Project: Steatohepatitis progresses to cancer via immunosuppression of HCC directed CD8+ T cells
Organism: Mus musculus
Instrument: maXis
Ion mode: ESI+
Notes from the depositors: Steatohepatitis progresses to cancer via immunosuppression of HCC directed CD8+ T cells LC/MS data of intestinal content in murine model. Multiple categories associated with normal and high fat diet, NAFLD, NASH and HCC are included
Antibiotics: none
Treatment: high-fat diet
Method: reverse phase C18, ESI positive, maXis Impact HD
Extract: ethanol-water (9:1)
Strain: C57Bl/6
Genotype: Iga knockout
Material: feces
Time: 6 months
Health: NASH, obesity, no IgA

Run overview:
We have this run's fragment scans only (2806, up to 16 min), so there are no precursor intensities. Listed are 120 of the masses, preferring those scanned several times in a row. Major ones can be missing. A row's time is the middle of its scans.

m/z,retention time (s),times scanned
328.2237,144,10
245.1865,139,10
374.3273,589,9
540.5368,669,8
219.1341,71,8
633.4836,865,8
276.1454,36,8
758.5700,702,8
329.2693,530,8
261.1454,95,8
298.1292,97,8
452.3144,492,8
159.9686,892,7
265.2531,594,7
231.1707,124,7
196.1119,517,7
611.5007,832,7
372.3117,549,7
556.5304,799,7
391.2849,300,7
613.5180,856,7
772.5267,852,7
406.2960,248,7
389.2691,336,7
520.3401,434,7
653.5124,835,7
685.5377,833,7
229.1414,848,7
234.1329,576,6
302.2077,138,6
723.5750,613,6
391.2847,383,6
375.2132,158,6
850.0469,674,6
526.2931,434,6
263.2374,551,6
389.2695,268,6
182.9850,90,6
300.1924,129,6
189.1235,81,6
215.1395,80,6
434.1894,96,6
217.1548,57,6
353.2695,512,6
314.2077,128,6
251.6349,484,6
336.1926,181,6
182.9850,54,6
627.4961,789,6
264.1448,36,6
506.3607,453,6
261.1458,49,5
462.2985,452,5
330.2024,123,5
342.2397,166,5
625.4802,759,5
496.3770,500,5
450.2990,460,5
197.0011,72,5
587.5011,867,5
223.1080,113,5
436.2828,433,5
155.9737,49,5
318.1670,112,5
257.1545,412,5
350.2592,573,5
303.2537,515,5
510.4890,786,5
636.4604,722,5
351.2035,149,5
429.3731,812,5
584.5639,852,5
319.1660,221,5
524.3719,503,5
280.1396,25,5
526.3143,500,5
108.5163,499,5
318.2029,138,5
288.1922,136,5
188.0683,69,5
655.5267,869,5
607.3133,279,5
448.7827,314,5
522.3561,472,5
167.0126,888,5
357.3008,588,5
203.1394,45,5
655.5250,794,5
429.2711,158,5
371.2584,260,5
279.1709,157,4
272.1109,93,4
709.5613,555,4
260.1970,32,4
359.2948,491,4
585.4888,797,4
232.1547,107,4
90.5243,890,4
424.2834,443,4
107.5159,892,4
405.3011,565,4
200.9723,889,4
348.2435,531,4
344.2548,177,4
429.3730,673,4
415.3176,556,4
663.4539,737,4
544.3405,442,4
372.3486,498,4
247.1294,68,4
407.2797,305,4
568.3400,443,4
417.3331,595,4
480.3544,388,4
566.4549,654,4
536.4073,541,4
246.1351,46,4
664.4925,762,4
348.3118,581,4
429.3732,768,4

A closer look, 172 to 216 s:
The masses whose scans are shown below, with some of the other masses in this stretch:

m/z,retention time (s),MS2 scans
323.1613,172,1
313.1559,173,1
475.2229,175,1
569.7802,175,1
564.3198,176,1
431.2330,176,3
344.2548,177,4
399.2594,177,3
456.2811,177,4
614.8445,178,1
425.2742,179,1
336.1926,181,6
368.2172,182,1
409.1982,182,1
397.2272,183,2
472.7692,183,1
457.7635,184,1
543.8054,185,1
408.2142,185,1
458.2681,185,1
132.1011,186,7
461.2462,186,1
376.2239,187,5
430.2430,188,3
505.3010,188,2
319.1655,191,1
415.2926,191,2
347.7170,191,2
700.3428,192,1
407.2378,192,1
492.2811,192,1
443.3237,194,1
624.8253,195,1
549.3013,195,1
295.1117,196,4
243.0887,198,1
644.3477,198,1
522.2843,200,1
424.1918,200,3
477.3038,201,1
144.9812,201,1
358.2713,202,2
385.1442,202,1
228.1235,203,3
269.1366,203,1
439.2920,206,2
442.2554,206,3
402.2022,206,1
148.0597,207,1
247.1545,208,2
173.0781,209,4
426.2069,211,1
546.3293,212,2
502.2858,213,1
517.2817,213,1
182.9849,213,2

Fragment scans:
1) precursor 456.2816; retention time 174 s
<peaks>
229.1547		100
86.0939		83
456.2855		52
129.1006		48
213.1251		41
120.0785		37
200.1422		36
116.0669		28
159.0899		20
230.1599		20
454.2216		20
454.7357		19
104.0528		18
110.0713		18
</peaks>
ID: Formula: undetermined. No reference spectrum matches.

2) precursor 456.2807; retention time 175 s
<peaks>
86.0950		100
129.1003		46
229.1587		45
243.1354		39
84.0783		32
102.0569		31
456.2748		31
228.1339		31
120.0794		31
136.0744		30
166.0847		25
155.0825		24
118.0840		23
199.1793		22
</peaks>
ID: Ion formula probably C21H38N5O6+. This scan alone may not settle the call.

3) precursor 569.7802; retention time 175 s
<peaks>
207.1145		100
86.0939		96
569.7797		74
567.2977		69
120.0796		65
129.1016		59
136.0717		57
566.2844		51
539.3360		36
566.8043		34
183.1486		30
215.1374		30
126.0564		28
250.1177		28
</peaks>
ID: Low-mass fragments fit 120.0796 C8H10N+. Formula: undetermined. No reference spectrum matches.

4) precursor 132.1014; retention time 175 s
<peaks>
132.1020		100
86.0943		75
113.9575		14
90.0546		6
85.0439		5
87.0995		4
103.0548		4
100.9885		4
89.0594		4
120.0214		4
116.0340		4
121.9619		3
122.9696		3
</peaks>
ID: Composition C6H14NO2+; not identified further. This scan alone may not settle the call.

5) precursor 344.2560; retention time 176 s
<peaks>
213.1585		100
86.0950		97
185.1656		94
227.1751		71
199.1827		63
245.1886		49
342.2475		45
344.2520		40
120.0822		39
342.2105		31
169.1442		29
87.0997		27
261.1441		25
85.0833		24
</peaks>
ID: Composition C17H34N3O4+; not identified further. This scan alone may not settle the call.

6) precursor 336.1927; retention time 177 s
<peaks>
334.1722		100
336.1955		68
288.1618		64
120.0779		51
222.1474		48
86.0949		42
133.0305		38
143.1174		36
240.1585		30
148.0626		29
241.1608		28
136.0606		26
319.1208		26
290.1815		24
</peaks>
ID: Low-mass fragments fit 143.1174 C7H15N2O+. Formula: undetermined. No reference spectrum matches.

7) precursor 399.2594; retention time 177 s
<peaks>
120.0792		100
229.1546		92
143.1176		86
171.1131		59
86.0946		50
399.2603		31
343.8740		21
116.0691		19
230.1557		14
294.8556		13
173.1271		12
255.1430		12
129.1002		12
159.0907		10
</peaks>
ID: Ion formula probably C19H35N4O5+. Estimated probability 0.65.
Assigned peaks: 143.1176: C7H15N2O+; 159.0907: C10H11N2+; 171.1131: C8H15N2O2+; 173.1271: C8H17N2O2+; 229.1546: C11H21N2O3+ loss of C8H14N2O2; 399.2603: precursor

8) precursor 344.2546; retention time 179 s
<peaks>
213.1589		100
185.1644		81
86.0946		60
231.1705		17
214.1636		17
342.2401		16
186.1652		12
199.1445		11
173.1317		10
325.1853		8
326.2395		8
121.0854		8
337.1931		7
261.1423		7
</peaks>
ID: Ion C17H34N3O4+, likely [M+H]+ of C17H33N3O4; structure open. This scan alone may not settle the call. Estimated probability 0.75.
Structure candidates for C17H33N3O4 [M+H]+, most likely first: Ile-Val-Ile, CCC(C)C(N)C(=O)NC(C(=O)NC(C(=O)O)C(C)CC)C(C)C 0.15; Leu-Val-Ile, CCC(C)C(NC(=O)C(NC(=O)C(N)CC(C)C)C(C)C)C(=O)O 0.06; Leu-Val-Leu, CC(C)CC(N)C(=O)NC(C(=O)NC(CC(C)C)C(=O)O)C(C)C 0.04; Val-Ile-Ile, CCC(C)C(NC(=O)C(NC(=O)C(N)C(C)C)C(C)CC)C(=O)O 0.04; Ile-Val-Leu, CCC(C)C(N)C(=O)NC(C(=O)NC(CC(C)C)C(=O)O)C(C)C 0.04; not listed 0.67
Assigned peaks: 121.0854: C5H13O3+; 173.1317: C13H17+; 185.1644: C10H21N2O+ loss of C7H13NO3; 213.1589: C11H21N2O2+ loss of C6H13NO2; 231.1705: C11H23N2O3+ loss of C6H11NO

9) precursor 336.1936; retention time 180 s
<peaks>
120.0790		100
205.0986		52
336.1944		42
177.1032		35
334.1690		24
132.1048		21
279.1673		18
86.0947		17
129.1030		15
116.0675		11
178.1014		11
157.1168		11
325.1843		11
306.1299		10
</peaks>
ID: Composition C17H26N3O4+; not identified further. This scan alone may not settle the call.

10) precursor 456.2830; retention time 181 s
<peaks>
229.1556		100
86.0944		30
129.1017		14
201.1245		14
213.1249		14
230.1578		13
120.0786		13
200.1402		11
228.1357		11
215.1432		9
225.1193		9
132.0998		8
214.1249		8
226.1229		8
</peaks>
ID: Ion C21H38N5O6+, likely [M+H]+ of C21H37N5O6; structure open. This scan alone may not settle the call. Estimated probability 0.82.
Assigned peaks: 129.1017: C6H13N2O+; 201.1245: C12H15N3+•; 213.1249: C13H15N3+•; 215.1432: C15H19O+; 225.1193: C6H17N4O5+; 226.1229: C15H16NO+; 229.1556: C14H19N3+•

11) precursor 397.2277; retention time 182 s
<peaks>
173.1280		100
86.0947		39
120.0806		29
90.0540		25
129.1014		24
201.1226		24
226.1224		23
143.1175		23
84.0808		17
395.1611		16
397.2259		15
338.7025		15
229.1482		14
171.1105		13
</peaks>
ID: Low-mass fragments fit 173.1280 C8H17N2O2+, 143.1175 C7H15N2O+, 120.0806 C8H10N+, 90.0540 C3H8NO2+, 84.0808 C5H10N+. Formula: undetermined. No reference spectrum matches.

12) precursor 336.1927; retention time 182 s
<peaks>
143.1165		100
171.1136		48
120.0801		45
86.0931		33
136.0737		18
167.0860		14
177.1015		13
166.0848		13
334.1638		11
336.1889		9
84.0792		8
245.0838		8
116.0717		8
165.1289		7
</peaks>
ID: Ion formula probably C17H26N3O4+. Estimated probability 0.60.
Structure candidates for C17H25N3O4 [M+H]+, most likely first: Gly-Leu-Phe, CC(C)CC(NC(=O)CN)C(=O)NC(Cc1ccccc1)C(=O)O 0.21; Leu-Gly-Phe, CC(C)CC(N)C(=O)NCC(=O)NC(Cc1ccccc1)C(=O)O 0.07; Gly-Ile-Phe, CCC(C)C(NC(=O)CN)C(=O)NC(Cc1ccccc1)C(=O)O 0.04; Ile-Gly-Phe, CCC(C)C(N)C(=O)NCC(=O)NC(Cc1ccccc1)C(=O)O 0.03; not listed 0.65
Assigned peaks: 120.0801: C8H10N+; 143.1165: C7H15N2O+ loss of C10H11NO3; 166.0848: C9H12NO2+ loss of C8H14N2O2; 177.1015: C10H13N2O+ loss of C7H13NO3; 336.1889: precursor

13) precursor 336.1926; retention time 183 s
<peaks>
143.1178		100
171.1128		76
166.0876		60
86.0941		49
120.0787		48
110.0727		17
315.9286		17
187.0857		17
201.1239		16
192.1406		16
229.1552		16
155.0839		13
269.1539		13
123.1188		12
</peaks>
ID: Ion C17H26N3O4+, likely [M+H]+ of C17H25N3O4; structure open.

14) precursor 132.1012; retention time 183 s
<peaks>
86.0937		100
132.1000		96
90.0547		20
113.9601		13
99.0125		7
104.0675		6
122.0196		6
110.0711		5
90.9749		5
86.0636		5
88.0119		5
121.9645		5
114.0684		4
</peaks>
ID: Precursor loses C3H6 to 90.0547. Low-mass fragments fit 90.0547 C3H8NO2+. Formula: undetermined. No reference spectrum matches.

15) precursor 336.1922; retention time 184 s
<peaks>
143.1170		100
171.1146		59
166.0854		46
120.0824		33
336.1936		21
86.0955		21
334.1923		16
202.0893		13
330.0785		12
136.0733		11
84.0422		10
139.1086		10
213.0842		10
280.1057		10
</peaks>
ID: Ion C17H26N3O4+, likely [M+H]+ of C17H25N3O4; structure open. Estimated probability 0.83.
Structure candidates for C17H25N3O4 [M+H]+, most likely first: Gly-Leu-Phe, CC(C)CC(NC(=O)CN)C(=O)NC(Cc1ccccc1)C(=O)O 0.22; Gly-Ile-Phe, CCC(C)C(NC(=O)CN)C(=O)NC(Cc1ccccc1)C(=O)O 0.07; Leu-Gly-Phe, CC(C)CC(N)C(=O)NCC(=O)NC(Cc1ccccc1)C(=O)O 0.07; not listed 0.64
Assigned peaks: 86.0955: C5H12N+; 143.1170: C7H15N2O+ loss of C10H11NO3; 166.0854: C9H12NO2+ loss of C8H14N2O2; 336.1936: precursor

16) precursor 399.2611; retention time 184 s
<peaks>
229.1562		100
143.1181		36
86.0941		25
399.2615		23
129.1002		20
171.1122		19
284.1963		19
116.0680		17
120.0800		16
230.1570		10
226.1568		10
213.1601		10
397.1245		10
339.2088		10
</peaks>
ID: Composition C19H35N4O5+; not identified further. This scan alone may not settle the call.

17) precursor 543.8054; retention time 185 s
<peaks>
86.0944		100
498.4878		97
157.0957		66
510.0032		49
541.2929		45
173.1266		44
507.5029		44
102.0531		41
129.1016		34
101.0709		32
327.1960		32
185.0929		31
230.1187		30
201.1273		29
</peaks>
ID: Low-mass fragments fit 101.0709 C4H9N2O+. Formula: undetermined. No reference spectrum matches.

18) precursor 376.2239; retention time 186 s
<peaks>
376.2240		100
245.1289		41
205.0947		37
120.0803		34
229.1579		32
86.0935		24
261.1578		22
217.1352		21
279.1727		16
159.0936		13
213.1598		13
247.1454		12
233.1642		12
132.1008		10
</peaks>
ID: Ion formula probably C20H30N3O4+. This scan alone may not settle the call.

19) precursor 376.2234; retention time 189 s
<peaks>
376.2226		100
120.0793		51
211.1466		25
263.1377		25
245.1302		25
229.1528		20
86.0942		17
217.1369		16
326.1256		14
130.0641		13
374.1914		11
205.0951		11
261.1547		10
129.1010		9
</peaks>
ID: Ion formula probably C20H30N3O4+.

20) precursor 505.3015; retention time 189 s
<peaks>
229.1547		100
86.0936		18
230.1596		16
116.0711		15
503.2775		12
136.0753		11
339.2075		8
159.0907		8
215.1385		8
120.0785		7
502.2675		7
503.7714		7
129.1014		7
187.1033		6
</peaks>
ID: Ion C26H41N4O6+, likely [M+H]+ of C26H40N4O6; structure open. This scan alone may not settle the call. Estimated probability 0.83.
Assigned peaks: 116.0711: C5H10NO2+; 129.1014: C6H13N2O+; 136.0753: C8H10NO+; 159.0907: C10H11N2+; 215.1385: C10H19N2O3+; 229.1547: C11H21N2O3+

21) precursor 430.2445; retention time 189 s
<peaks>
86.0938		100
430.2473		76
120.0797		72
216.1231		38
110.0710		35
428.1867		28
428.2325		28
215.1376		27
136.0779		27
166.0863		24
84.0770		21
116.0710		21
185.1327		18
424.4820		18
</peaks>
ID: Low-mass fragments fit 166.0863 C9H12NO2+, 120.0797 C8H10N+, 116.0710 C5H10NO2+, 110.0710 C5H8N3+. Formula: undetermined. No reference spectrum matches.

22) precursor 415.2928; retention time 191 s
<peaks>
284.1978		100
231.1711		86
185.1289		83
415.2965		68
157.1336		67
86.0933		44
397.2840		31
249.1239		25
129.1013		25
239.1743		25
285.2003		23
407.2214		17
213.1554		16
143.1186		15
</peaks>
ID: Low-mass fragments fit 157.1336 C8H17N2O+. Formula: undetermined. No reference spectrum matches.

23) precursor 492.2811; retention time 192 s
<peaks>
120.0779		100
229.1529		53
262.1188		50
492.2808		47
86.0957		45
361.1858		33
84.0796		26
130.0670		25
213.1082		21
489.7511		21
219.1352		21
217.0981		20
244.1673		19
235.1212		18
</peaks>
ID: Low-mass fragments fit 86.0957 C5H12N+. Formula: undetermined. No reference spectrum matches.

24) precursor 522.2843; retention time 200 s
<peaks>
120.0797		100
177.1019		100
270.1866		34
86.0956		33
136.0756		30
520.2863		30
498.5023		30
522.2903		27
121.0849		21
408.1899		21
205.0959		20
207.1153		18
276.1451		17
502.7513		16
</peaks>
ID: Ion formula probably C29H41NNaO6+. This spectrum alone may not be enough to confirm it.

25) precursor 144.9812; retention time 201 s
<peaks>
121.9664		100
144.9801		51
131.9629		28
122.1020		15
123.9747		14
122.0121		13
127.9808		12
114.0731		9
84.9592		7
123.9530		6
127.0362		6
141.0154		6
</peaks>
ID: Reads as inorganic or metal-containing ion. This scan alone may not settle the call. Estimated probability 0.78.

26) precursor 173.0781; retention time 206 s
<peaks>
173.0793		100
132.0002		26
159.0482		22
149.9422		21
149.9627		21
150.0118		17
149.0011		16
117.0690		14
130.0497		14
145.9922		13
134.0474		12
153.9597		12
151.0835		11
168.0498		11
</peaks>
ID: Low-mass fragments fit 130.0497 C5H8NO3+. Formula: undetermined. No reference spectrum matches.

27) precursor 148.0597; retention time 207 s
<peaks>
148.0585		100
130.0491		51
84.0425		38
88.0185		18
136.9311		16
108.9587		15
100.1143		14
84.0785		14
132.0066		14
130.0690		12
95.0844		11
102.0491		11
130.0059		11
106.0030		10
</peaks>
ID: Precursor loses H2O to 130.0491, CH2O2 + H2O to 84.0425. Low-mass fragments fit 130.0491 C5H8NO3+. Formula: undetermined. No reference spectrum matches.

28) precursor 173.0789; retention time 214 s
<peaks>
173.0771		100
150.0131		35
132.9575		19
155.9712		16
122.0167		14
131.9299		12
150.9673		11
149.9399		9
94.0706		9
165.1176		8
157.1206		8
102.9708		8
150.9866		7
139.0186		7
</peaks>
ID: Ion formula probably C6H14NaO4+. This spectrum alone may not be enough to confirm it.

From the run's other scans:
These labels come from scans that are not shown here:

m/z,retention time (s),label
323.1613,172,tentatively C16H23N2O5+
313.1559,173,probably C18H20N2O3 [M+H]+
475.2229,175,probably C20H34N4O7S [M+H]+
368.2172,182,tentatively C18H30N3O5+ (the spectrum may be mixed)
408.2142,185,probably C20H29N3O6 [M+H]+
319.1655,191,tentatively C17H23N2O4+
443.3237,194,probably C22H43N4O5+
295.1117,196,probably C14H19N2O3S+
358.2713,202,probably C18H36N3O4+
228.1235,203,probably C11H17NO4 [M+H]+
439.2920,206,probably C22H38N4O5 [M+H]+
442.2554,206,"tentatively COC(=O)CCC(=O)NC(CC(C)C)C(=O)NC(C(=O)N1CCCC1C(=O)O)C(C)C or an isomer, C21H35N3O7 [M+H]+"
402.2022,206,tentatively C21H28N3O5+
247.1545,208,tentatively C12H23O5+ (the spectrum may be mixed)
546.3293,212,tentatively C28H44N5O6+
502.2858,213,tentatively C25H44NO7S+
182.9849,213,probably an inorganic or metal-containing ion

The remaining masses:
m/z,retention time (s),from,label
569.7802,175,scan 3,unknown
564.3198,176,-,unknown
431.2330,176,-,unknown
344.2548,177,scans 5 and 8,probably C17H33N3O4 [M+H]+
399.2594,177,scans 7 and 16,tentatively C19H35N4O5+
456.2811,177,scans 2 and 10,probably C21H37N5O6 [M+H]+
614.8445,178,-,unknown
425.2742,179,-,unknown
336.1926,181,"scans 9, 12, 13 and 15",probably C17H25N3O4 [M+H]+
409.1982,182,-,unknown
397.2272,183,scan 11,unknown
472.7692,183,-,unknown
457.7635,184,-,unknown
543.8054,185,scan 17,unknown
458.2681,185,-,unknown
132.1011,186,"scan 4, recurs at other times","probably C6H14NO2+ (perhaps background, or a peak's tail)"
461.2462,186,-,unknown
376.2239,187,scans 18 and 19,tentatively C20H30N3O4+
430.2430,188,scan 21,unknown
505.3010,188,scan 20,probably C26H40N4O6 [M+H]+
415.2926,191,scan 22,unknown
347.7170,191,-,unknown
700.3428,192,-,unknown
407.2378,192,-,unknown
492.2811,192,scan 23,unknown
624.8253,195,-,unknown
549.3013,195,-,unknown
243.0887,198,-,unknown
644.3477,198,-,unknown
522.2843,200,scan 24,tentatively C29H41NNaO6+
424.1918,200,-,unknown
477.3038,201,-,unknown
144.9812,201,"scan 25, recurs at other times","probably an inorganic or metal-containing ion (perhaps background, or a peak's tail)"
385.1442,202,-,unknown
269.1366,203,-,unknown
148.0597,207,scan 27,unknown
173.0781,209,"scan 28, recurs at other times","tentatively C6H14NaO4+ (perhaps background, or a peak's tail)"
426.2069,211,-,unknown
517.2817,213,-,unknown